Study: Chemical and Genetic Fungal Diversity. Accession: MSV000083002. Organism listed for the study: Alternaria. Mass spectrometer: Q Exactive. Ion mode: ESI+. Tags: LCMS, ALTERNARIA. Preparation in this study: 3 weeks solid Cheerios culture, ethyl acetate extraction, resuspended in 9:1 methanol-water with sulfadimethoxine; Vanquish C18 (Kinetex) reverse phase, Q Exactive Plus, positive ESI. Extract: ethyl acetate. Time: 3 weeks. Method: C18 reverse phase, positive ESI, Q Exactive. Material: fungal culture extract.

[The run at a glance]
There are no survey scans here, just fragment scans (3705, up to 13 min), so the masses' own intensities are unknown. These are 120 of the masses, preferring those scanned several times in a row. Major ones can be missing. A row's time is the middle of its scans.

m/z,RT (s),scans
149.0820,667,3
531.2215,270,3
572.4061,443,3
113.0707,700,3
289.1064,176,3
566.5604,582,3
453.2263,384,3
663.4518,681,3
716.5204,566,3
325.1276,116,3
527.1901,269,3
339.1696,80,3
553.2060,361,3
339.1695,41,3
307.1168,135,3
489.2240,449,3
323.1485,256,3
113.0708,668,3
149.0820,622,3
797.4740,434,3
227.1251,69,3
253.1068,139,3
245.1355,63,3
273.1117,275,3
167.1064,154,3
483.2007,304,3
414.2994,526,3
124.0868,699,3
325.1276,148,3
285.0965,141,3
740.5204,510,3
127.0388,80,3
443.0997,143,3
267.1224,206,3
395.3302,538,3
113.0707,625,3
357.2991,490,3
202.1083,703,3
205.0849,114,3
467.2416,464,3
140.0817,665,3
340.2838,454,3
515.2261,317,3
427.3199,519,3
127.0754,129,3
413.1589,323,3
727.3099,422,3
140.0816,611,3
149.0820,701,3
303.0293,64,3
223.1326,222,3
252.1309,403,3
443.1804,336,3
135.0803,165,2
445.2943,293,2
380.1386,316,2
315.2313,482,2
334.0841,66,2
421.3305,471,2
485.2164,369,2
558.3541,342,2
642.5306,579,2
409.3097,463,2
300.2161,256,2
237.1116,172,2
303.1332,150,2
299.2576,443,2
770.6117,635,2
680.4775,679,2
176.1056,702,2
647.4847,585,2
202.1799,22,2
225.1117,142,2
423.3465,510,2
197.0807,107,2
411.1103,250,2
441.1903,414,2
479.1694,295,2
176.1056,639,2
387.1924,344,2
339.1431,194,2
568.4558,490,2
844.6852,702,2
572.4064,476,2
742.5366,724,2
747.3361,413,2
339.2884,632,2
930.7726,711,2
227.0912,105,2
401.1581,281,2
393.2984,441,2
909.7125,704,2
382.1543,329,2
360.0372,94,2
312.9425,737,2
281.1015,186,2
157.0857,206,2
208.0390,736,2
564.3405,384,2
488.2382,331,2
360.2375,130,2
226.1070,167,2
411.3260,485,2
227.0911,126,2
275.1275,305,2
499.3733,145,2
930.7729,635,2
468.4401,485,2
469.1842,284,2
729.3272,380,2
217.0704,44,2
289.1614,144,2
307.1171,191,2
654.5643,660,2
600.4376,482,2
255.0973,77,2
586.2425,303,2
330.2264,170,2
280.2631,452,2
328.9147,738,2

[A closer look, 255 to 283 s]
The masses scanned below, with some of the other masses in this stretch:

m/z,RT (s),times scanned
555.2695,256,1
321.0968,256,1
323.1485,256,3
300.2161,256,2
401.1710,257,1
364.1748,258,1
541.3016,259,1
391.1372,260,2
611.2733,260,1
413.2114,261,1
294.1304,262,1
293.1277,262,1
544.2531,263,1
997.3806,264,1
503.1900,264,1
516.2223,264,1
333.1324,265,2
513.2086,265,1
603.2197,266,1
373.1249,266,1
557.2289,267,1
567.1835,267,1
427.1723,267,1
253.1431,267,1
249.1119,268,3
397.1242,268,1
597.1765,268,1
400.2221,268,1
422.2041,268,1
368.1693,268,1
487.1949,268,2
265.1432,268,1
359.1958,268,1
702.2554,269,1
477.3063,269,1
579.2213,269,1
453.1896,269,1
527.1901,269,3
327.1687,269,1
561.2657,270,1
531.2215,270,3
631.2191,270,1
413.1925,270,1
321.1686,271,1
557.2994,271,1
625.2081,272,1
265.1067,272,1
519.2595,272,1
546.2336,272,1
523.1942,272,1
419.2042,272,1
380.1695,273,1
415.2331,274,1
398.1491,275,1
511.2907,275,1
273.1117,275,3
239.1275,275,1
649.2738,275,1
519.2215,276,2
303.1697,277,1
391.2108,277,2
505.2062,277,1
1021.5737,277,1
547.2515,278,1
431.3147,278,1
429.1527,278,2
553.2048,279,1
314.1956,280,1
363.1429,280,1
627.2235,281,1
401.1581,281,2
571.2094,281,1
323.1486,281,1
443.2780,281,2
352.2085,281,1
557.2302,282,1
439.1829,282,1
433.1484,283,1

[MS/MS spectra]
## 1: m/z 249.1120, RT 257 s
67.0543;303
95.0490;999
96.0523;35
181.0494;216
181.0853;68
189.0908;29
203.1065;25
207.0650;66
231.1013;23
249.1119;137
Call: Ion formula C14H17O4+; adduct and structure open.
Annotated peaks: 249.1119: C14H17O4+ (precursor) | 207.0650: C11H11O4+ (loss of C3H6) | 181.0853: C10H13O3+ (loss of C4H4O) | 181.0494: C9H9O4+ (loss of C5H8) | 95.0490: C6H7O+ | 67.0543: C5H7+

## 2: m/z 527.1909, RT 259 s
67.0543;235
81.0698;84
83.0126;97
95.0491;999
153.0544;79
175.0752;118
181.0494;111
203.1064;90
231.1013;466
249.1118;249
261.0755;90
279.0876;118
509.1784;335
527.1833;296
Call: Best ion formula, uncertain: C28H31O10+. This ion alone may not settle the call.
Annotated peaks: 509.1784: C28H29O9+ (loss of H2O) | 261.0755: C14H13O5+ | 249.1118: C14H17O4+ | 231.1013: C14H15O3+ | 203.1064: C13H15O2+ | 181.0494: C9H9O4+ | 175.0752: C11H11O2+ | 153.0544: C8H9O3+ | 95.0491: C6H7O+ | 83.0126: C4H3O2+ | 81.0698: C6H9+ | 67.0543: C5H7+

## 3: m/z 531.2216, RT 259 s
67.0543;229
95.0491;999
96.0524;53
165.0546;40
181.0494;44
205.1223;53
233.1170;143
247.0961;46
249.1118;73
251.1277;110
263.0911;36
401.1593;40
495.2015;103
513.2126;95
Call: Ion formula C28H35O10+; adduct and structure open.
Annotated peaks: 513.2126: C28H33O9+ (loss of H2O) | 495.2015: C28H31O8+ (loss of 2 H2O) | 401.1593: C22H25O7+ | 251.1277: C14H19O4+ | 249.1118: C14H17O4+ | 247.0961: C14H15O4+ | 233.1170: C14H17O3+ | 205.1223: C13H17O2+ | 181.0494: C9H9O4+ | 95.0491: C6H7O+ | 67.0543: C5H7+

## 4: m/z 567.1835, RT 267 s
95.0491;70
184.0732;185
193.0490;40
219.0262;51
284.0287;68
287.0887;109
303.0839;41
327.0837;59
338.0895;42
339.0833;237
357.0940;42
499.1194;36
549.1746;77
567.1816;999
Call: By mass alone: 95.0491 C6H7O+. No formula scored well. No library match.

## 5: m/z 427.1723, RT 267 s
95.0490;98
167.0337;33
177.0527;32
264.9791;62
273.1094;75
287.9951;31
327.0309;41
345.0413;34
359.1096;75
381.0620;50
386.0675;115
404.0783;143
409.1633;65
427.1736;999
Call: Ion C22H28NaO7+, likely [M+Na]+ of C22H28O7; structure open.

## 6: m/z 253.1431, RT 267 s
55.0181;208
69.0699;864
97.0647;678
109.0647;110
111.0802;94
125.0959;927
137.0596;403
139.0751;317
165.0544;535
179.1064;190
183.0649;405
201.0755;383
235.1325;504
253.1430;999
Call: Ion C14H21O4+, likely [M+H]+ of C14H20O4; structure open.
Annotated peaks: 253.1430: C14H21O4+ (precursor) | 235.1325: C14H19O3+ (loss of H2O) | 183.0649: C9H11O4+ (loss of C5H10) | 179.1064: C11H15O2+ (loss of C3H6O2) | 165.0544: C9H9O3+ (loss of C5H12O) | 139.0751: C8H11O2+ | 137.0596: C8H9O2+ | 125.0959: C8H13O+ | 111.0802: C7H11O+ | 109.0647: C7H9O+ | 97.0647: C6H9O+ | 69.0699: C5H9+ | 55.0181: C3H3O+
Possible structures for C14H20O4 [M+H]+ (probability): 4-hydroxy-3,5-dimethyl-5-[(E)-3-oxooct-6-enyl]furan-2-one, CC=CCCC(=O)CCC1(C)OC(=O)C(C)=C1O (0.10) | something else (0.90)

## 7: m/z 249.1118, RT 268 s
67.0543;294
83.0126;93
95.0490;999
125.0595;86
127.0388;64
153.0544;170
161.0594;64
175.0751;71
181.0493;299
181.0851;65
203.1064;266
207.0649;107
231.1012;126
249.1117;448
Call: Ion formula C14H17O4+; adduct and structure open.
Annotated peaks: 249.1117: C14H17O4+ (precursor) | 231.1012: C14H15O3+ (loss of H2O) | 207.0649: C11H11O4+ (loss of C3H6) | 203.1064: C13H15O2+ (loss of CH2O2) | 181.0851: C10H13O3+ (loss of C4H4O) | 181.0493: C9H9O4+ (loss of C5H8) | 175.0751: C11H11O2+ (loss of C3H6O2) | 161.0594: C10H9O2+ (loss of C4H8O2) | 153.0544: C8H9O3+ (loss of C6H8O) | 127.0388: C6H7O3+ | 125.0595: C7H9O2+ | 95.0490: C6H7O+ | 83.0126: C4H3O2+ | 67.0543: C5H7+

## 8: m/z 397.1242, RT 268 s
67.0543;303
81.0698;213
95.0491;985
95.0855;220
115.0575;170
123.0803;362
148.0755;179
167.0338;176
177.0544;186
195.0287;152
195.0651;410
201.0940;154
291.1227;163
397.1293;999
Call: Candidate ion formulas, none certain: C18H25N2O4S2+, score 0.68; C17H21N2O9+, score 0.11. Top candidate: [M+H]+ of C18H24N2O4S2. If C18H25N2O4S2+: fragments: 291.1227 C17H23S2+, 201.0940 C10H17O2S+, 195.0651 C10H11O4+, 195.0287 C10H11S2+, 177.0544 C10H9O3+, 167.0338 C8H7O4+, 148.0755 C9H10NO+, 123.0803 C8H11O+, 115.0575 C6H11S+, 95.0855 C7H11+, 95.0491 C6H7O+, 81.0698 C6H9+, 67.0543 C5H7+. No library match.

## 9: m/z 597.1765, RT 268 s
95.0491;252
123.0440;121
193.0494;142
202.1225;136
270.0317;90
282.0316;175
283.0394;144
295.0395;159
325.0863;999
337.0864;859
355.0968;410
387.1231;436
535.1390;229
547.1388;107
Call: Candidate ion formulas, none certain: C22H33N2O17+, score 0.56. If C22H33N2O17+: assigned product ions: 547.1388 C21H27N2O15+, 535.1390 C20H27N2O15+, 387.1231 C12H23N2O12+, 355.0968 C11H19N2O11+, 337.0864 C11H17N2O10+, 202.1225 C13H16NO+, 193.0494 C10H9O4+, 123.0440 C7H7O2+, 95.0491 C6H7O+. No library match.

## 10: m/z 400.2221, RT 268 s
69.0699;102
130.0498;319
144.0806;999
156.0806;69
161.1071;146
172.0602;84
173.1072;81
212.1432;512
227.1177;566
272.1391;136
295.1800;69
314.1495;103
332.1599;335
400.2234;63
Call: Ion C22H30N3O4+, likely [M+H]+ of C22H29N3O4; structure open.
Annotated peaks: 400.2234: C22H30N3O4+ (precursor) | 332.1599: C17H22N3O4+ (loss of C5H8) | 314.1495: C17H20N3O3+ (loss of C5H10O) | 295.1800: C19H23N2O+ | 272.1391: C15H18N3O2+ | 227.1177: C14H15N2O+ | 212.1432: C15H18N+ | 173.1072: C11H13N2+ | 172.0602: C7H10NO4+ | 161.1071: C10H13N2+ | 156.0806: C11H10N+ | 144.0806: C10H10N+ | 130.0498: C5H8NO3+ | 69.0699: C5H9+
Possible structures for C22H29N3O4 [M+H]+ (probability): C=CC(C)(C)c1[nH]c2ccccc2c1CCNC(=O)CCC(NC(C)=O)C(=O)O (in silico) (0.16) | something else (0.84)

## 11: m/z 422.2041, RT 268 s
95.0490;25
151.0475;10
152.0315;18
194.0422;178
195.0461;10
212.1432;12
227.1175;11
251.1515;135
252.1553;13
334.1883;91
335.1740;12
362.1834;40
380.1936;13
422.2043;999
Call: Appears at about the same time as scan 10, and together they fit one molecule, C22H29N3O4, as [M+H]+ there and [M+Na]+ here. That would make the ion C22H29N3NaO4+.
Annotated peaks: 422.2043: C22H29N3NaO4+ (precursor) | 380.1936: C20H27N3NaO3+ (loss of C2H2O) | 362.1834: C20H25N3NaO2+ (loss of C2H4O2) | 335.1740: C21H23N2O2+ | 334.1883: C19H25N3NaO+ (loss of C3H4O3) | 251.1515: C15H20N2Na+ | 227.1175: C14H15N2O+ | 212.1432: C15H18N+ | 194.0422: C7H9NNaO4+ | 152.0315: C5H7NNaO3+ | 151.0475: C5H8N2NaO2+ | 95.0490: C6H7O+
Possible structures for C22H29N3O4 [M+Na]+ (probability): C=CC(C)(C)c1[nH]c2ccccc2c1CCNC(=O)CCC(NC(C)=O)C(=O)O (in silico) (0.18) | something else (0.82)

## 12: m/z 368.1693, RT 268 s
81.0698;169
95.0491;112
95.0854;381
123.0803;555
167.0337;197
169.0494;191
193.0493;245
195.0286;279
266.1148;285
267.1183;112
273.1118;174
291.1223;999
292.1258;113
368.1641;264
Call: Ion C18H26NO7+, likely [M+NH4]+ of C18H22O7; structure open.
Annotated peaks: 291.1223: C16H19O5+ (loss of C2H7NO2) | 273.1118: C16H17O4+ | 266.1148: C14H18O5+• | 195.0286: C9H7O5+ | 193.0493: C10H9O4+ | 169.0494: C8H9O4+ | 167.0337: C8H7O4+ | 123.0803: C8H11O+ | 95.0854: C7H11+ | 95.0491: C6H7O+ | 81.0698: C6H9+
Possible structures for C18H22O7 [M+NH4]+ (probability): CC(=O)OC1CCCC(C)OC(=O)Cc2cc(O)cc(O)c2C(=O)C1 (in silico) (0.15) | Alterchromanone A, CC(=O)OC(C)CCCC1CC(=O)c2c(CC(=O)O)cc(O)cc2O1 (0.06) | something else (0.79)

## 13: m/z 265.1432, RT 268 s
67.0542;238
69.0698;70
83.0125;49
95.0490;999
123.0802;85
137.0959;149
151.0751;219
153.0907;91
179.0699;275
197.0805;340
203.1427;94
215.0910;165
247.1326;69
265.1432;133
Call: Ion formula C15H21O4+; adduct and structure open.
Annotated peaks: 265.1432: C15H21O4+ (precursor) | 247.1326: C15H19O3+ (loss of H2O) | 203.1427: C14H19O+ (loss of CH2O3) | 197.0805: C10H13O4+ (loss of C5H8) | 179.0699: C10H11O3+ (loss of C5H10O) | 153.0907: C9H13O2+ | 151.0751: C9H11O2+ | 137.0959: C9H13O+ | 123.0802: C8H11O+ | 95.0490: C6H7O+ | 83.0125: C4H3O2+ | 69.0698: C5H9+ | 67.0542: C5H7+

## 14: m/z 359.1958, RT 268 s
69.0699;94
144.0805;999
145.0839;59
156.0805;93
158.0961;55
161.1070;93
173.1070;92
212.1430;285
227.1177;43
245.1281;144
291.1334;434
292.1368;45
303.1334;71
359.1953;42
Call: [M+H]+ of C20H26N2O4; best candidate, uncertain: Solitumidine B, C=CC(C)(C)c1[nH]c2ccccc2c1CCNC(=O)CCC(O)C(=O)O.
Annotated peaks: 359.1953: C20H27N2O4+ (precursor) | 303.1334: C16H19N2O4+ (loss of C4H8) | 291.1334: C15H19N2O4+ (loss of C5H8) | 245.1281: C14H17N2O2+ | 227.1177: C14H15N2O+ | 212.1430: C15H18N+ | 173.1070: C11H13N2+ | 161.1070: C10H13N2+ | 158.0961: C11H12N+ | 156.0805: C11H10N+ | 144.0805: C10H10N+ | 69.0699: C5H9+
Possible structures for C20H26N2O4 [M+H]+ (probability): Solitumidine B, C=CC(C)(C)c1[nH]c2ccccc2c1CCNC(=O)CCC(O)C(=O)O (0.67) | something else (0.33)

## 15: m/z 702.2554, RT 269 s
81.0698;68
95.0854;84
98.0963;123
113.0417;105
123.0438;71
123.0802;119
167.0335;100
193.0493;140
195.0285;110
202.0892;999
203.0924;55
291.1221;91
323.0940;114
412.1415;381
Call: By mass alone: 123.0802 C8H11O+, 123.0438 C7H7O2+, 98.0963 C6H12N+, 95.0854 C7H11+, 81.0698 C6H9+. No formula scored well. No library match.

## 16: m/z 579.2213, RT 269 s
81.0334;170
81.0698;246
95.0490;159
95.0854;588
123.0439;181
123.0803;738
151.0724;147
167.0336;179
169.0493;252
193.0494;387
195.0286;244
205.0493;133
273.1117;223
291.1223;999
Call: Candidate ion formulas, none certain: C32H35O10+, score 0.83. Top candidate: [M+H]+ of C32H34O10. If C32H35O10+: assigned ions: 291.1223 C16H19O5+, 273.1117 C16H17O4+, 205.0493 C11H9O4+, 195.0286 C9H7O5+, 193.0494 C10H9O4+, 169.0493 C8H9O4+, 167.0336 C8H7O4+, 123.0803 C8H11O+, 123.0439 C7H7O2+, 95.0854 C7H11+, 95.0490 C6H7O+, 81.0698 C6H9+, 81.0334 C5H5O+. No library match.

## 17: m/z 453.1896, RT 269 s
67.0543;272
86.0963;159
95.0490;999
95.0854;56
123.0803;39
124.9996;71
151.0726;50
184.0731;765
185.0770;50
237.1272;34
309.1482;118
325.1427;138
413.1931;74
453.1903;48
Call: By mass alone: 95.0854 C7H11+, 95.0490 C6H7O+, 86.0963 C5H12N+, 67.0543 C5H7+. No formula scored well. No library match.

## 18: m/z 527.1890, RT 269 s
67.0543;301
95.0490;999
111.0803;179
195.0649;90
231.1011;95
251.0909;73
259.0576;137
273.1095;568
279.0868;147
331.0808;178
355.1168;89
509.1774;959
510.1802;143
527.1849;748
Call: By mass alone: 111.0803 C7H11O+, 95.0490 C6H7O+, 67.0543 C5H7+. Candidate ion formulas, none certain: C27H28N4NaO6+, score 0.10. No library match.

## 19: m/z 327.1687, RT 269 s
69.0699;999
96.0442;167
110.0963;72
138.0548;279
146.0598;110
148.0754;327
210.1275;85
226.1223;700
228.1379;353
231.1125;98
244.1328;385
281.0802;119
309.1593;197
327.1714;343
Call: Ion C19H23N2O3+, likely [M+H]+ of C19H22N2O3; structure open.
Annotated peaks: 327.1714: C19H23N2O3+ (precursor) | 309.1593: C19H21N2O2+ (loss of H2O) | 244.1328: C15H18NO2+ (loss of C4H5NO) | 231.1125: C13H15N2O2+ (loss of C6H8O) | 228.1379: C15H18NO+ (loss of C4H5NO2) | 226.1223: C15H16NO+ | 210.1275: C15H16N+ | 148.0754: C9H10NO+ | 146.0598: C9H8NO+ | 138.0548: C7H8NO2+ | 110.0963: C7H12N+ | 96.0442: C5H6NO+ | 69.0699: C5H9+

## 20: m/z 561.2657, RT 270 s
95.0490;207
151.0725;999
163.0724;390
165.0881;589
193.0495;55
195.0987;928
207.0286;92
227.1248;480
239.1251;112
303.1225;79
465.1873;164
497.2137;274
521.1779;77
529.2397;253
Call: Best ion formula, uncertain: C28H42NaO10+. This scan alone may not settle the call.
Annotated peaks: 529.2397: C27H38NaO9+ (loss of CH4O) | 303.1225: C17H19O5+ | 239.1251: C11H20NaO4+ | 227.1248: C10H20NaO4+ | 207.0286: C10H7O5+ | 195.0987: C9H16NaO3+ | 193.0495: C10H9O4+ | 165.0881: C8H14NaO2+ | 163.0724: C8H12NaO2+ | 151.0725: C7H12NaO2+ | 95.0490: C6H7O+

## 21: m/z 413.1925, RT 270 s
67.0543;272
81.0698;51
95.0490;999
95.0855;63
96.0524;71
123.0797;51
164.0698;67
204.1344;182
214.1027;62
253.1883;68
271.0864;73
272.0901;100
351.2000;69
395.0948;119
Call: Best ion formula, uncertain: C22H30NaO6+.
Annotated peaks: 123.0797: C8H11O+ | 95.0855: C7H11+ | 95.0490: C6H7O+ | 81.0698: C6H9+ | 67.0543: C5H7+

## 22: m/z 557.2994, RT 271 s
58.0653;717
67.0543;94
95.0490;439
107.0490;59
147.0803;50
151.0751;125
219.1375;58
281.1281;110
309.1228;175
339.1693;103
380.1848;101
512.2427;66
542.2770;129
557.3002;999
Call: Best ion formula, uncertain: C24H46NO13+. The selected precursor is its M+1 isotope peak.

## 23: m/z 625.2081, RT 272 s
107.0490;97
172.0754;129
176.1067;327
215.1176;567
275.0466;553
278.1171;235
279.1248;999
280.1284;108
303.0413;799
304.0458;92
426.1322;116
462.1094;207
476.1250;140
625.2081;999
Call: By mass alone: 107.0490 C7H7O+. No formula scored well. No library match.

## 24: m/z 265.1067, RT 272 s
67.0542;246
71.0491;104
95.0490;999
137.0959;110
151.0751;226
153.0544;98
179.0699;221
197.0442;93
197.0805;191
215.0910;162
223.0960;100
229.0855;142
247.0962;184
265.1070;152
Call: Ion formula C14H17O5+; adduct and structure open.
Annotated peaks: 265.1070: C14H17O5+ (precursor) | 247.0962: C14H15O4+ (loss of H2O) | 229.0855: C14H13O3+ (loss of 2 H2O) | 223.0960: C12H15O4+ (loss of C2H2O) | 215.0910: C10H15O5+ (loss of C4H2) | 197.0805: C10H13O4+ (loss of C4H4O) | 197.0442: C9H9O5+ (loss of C5H8) | 179.0699: C10H11O3+ (loss of C4H6O2) | 153.0544: C8H9O3+ | 151.0751: C9H11O2+ | 137.0959: C9H13O+ | 95.0490: C6H7O+ | 71.0491: C4H7O+ | 67.0542: C5H7+

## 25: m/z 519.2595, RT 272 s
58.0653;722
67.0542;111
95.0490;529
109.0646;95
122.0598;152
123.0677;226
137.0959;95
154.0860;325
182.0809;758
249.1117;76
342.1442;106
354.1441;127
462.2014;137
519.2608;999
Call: Best ion formula, uncertain: C29H35N4O5+.
Annotated peaks: 519.2608: C29H35N4O5+ (precursor) | 462.2014: C26H28N3O5+ (loss of C3H7N) | 354.1441: C19H20N3O4+ | 342.1442: C18H20N3O4+ | 249.1117: C14H17O4+ | 182.0809: C9H12NO3+ | 154.0860: C8H12NO2+ | 137.0959: C9H13O+ | 123.0677: C7H9NO+• | 122.0598: C7H8NO+ | 109.0646: C7H9O+ | 95.0490: C6H7O+ | 67.0542: C5H7+ | 58.0653: C3H8N+

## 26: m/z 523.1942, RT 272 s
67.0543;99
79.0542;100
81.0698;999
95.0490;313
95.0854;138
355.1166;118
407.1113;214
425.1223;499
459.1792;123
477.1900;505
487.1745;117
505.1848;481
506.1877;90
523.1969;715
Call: Best ion formula, uncertain: C29H31O9+.
Annotated peaks: 523.1969: C29H31O9+ (precursor) | 505.1848: C29H29O8+ (loss of H2O) | 487.1745: C29H27O7+ (loss of 2 H2O) | 477.1900: C28H29O7+ (loss of CH2O2) | 459.1792: C28H27O6+ (loss of CH2O2 + H2O) | 425.1223: C23H21O8+ (loss of C6H10O) | 407.1113: C23H19O7+ | 355.1166: C20H19O6+ | 95.0854: C7H11+ | 95.0490: C6H7O+ | 81.0698: C6H9+ | 79.0542: C6H7+ | 67.0543: C5H7+

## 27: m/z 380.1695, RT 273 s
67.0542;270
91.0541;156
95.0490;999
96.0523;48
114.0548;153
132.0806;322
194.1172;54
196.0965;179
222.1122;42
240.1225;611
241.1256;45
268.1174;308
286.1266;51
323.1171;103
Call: Ion C19H26NO7+, likely [M+H]+ of C19H25NO7; structure open.
Annotated peaks: 268.1174: C13H18NO5+ | 240.1225: C12H18NO4+ | 222.1122: C12H16NO3+ | 196.0965: C10H14NO3+ | 194.1172: C11H16NO2+ | 132.0806: C9H10N+ | 114.0548: C5H8NO2+ | 95.0490: C6H7O+ | 91.0541: C7H7+ | 67.0542: C5H7+

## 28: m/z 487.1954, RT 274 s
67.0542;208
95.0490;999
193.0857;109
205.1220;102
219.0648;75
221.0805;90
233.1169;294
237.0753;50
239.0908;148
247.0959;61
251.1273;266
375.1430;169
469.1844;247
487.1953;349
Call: Ion formula C26H31O9+; adduct and structure open.
Annotated peaks: 487.1953: C26H31O9+ (precursor) | 469.1844: C26H29O8+ (loss of H2O) | 375.1430: C20H23O7+ | 251.1273: C14H19O4+ | 247.0959: C14H15O4+ | 239.0908: C12H15O5+ | 237.0753: C12H13O5+ | 233.1169: C14H17O3+ | 221.0805: C12H13O4+ | 219.0648: C12H11O4+ | 205.1220: C13H17O2+ | 193.0857: C11H13O3+ | 95.0490: C6H7O+ | 67.0542: C5H7+

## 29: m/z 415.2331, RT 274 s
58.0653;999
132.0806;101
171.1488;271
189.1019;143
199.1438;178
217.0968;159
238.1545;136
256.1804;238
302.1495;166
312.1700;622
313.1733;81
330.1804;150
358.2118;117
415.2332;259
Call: Neutral formula C22H30N4O4 ([M+H]+); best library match Tentoxin, SMILES CC(C)CC1NC(=O)C(C)N(C)C(=O)CNC(=O)C(=Cc2ccccc2)N(C)C1=O. Stereochemistry is not determined.
Annotated peaks: 415.2332: C22H31N4O4+ (precursor) | 358.2118: C20H28N3O3+ (loss of C2H3NO) | 330.1804: C18H24N3O3+ (loss of C4H7NO) | 312.1700: C18H22N3O2+ | 302.1495: C16H20N3O3+ | 256.1804: C16H22N3+ | 238.1545: C12H20N3O2+ | 217.0968: C12H13N2O2+ | 199.1438: C10H19N2O2+ | 189.1019: C11H13N2O+ | 171.1488: C9H19N2O+ | 132.0806: C9H10N+ | 58.0653: C3H8N+

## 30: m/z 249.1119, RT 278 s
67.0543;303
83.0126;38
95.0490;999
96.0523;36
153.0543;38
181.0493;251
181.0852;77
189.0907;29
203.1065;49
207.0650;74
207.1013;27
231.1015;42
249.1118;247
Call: Ion formula C14H17O4+; adduct and structure open.
Annotated peaks: 249.1118: C14H17O4+ (precursor) | 231.1015: C14H15O3+ (loss of H2O) | 207.0650: C11H11O4+ (loss of C3H6) | 203.1065: C13H15O2+ (loss of CH2O2) | 181.0852: C10H13O3+ (loss of C4H4O) | 181.0493: C9H9O4+ (loss of C5H8) | 95.0490: C6H7O+ | 67.0543: C5H7+

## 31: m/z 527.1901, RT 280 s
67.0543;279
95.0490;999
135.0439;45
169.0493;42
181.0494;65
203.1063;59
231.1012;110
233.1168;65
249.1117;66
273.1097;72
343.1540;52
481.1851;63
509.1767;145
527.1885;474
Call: Ion formula C28H31O10+; adduct and structure open.
Annotated peaks: 527.1885: C28H31O10+ (precursor) | 481.1851: C27H29O8+ (loss of CH2O2) | 343.1540: C20H23O5+ | 249.1117: C14H17O4+ | 233.1168: C14H17O3+ | 231.1012: C14H15O3+ | 203.1063: C13H15O2+ | 181.0494: C9H9O4+ | 169.0493: C8H9O4+ | 135.0439: C8H7O2+ | 95.0490: C6H7O+ | 67.0543: C5H7+

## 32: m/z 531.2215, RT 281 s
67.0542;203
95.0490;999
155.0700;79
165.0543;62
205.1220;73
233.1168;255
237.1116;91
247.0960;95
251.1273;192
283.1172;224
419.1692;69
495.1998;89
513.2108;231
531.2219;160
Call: Ion formula C28H35O10+; adduct and structure open.
Annotated peaks: 531.2219: C28H35O10+ (precursor) | 513.2108: C28H33O9+ (loss of H2O) | 495.1998: C28H31O8+ (loss of 2 H2O) | 419.1692: C22H27O8+ | 283.1172: C14H19O6+ | 251.1273: C14H19O4+ | 247.0960: C14H15O4+ | 237.1116: C13H17O4+ | 233.1168: C14H17O3+ | 205.1220: C13H17O2+ | 165.0543: C9H9O3+ | 155.0700: C8H11O3+ | 95.0490: C6H7O+ | 67.0542: C5H7+

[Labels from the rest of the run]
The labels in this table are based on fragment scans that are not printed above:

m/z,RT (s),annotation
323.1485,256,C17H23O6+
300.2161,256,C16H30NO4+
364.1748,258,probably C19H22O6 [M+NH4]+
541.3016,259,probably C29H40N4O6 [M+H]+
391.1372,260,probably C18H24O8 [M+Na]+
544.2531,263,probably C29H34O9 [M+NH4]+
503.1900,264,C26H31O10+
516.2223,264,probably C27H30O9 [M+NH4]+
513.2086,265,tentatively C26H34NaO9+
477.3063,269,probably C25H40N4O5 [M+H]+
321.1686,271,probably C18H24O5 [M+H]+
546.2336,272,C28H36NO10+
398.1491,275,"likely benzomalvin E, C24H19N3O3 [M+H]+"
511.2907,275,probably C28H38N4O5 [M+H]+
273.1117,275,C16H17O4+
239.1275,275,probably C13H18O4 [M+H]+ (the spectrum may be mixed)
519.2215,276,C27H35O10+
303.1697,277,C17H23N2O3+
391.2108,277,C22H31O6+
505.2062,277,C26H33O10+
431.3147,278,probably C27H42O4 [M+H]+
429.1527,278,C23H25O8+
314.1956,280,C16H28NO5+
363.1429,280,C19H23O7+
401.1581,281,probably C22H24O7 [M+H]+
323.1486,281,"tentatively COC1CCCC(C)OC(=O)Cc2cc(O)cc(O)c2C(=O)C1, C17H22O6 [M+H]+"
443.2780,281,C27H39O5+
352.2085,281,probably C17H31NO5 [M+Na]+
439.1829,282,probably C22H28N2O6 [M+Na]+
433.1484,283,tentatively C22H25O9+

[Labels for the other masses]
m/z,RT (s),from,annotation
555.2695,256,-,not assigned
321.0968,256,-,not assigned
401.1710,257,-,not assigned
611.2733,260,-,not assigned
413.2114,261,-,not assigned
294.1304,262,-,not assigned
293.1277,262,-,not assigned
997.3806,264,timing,probably [2M+H]+ of the molecule that gives 516.2223 (C27H30O9)
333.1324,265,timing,probably [M+H-H2O]+ of the molecule that gives 368.1693 (C18H22O7)
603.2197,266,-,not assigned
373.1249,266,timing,probably [M+Na]+ of the molecule that gives 368.1693 (C18H22O7)
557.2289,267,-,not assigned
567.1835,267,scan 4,not assigned
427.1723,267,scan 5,probably C22H28O7 [M+Na]+
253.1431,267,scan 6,probably C14H20O4 [M+H]+
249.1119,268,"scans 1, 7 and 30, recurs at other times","C14H17O4+ (perhaps background, or a peak's tail)"
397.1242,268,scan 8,not assigned
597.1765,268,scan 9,not assigned
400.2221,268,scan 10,probably C22H29N3O4 [M+H]+
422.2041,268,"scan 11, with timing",probably [M+Na]+ of the molecule that gives 400.2221 (C22H29N3O4)
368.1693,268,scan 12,probably C18H22O7 [M+NH4]+
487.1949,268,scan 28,C26H31O9+
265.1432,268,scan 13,C15H21O4+
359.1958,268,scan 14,"tentatively Solitumidine B, C20H26N2O4 [M+H]+"
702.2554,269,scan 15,not assigned
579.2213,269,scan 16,not assigned
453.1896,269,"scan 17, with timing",probably [M+K]+ of the molecule that gives 415.2331 (putatively Tentoxin or an isomer)
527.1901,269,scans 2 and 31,tentatively C28H31O10+
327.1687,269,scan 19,probably C19H22N2O3 [M+H]+
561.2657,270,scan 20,tentatively C28H42NaO10+
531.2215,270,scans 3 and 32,C28H35O10+
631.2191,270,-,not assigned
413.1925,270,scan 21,tentatively C22H30NaO6+
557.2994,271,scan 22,perhaps an isotope peak of C24H46NO13+
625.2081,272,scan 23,not assigned
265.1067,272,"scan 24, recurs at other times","C14H17O5+ (perhaps background, or a peak's tail)"
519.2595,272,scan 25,tentatively C29H35N4O5+
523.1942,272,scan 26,tentatively C29H31O9+
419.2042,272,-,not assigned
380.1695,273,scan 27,probably C19H25NO7 [M+H]+
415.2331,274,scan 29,"putatively Tentoxin or an isomer, C22H30N4O4 [M+H]+"
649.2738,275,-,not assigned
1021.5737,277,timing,probably [2M+H]+ of the molecule that gives 511.2907 (C28H38N4O5)
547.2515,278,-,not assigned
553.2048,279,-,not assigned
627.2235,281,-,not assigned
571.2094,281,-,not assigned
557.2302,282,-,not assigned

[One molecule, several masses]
- At 264 s, 2 masses probably come from one molecule, C27H30O9: 516.2223 [M+NH4]+ and 997.3806 [2M+H]+.
- At 268 s, 2 masses probably come from one molecule, C22H29N3O4: 400.2221 [M+H]+ and 422.2041 [M+Na]+.
- At 268 s, 3 masses probably come from one molecule, C18H22O7: 368.1693 [M+NH4]+, 373.1249 [M+Na]+ and 333.1324 [M+H-H2O]+.
- At 274 s, 2 masses probably come from one molecule, putatively Tentoxin or an isomer (C22H30N4O4): 415.2331 [M+H]+ and 453.1896 [M+K]+.
- At 275 s, 2 masses probably come from one molecule, C28H38N4O5: 511.2907 [M+H]+ and 1021.5737 [2M+H]+.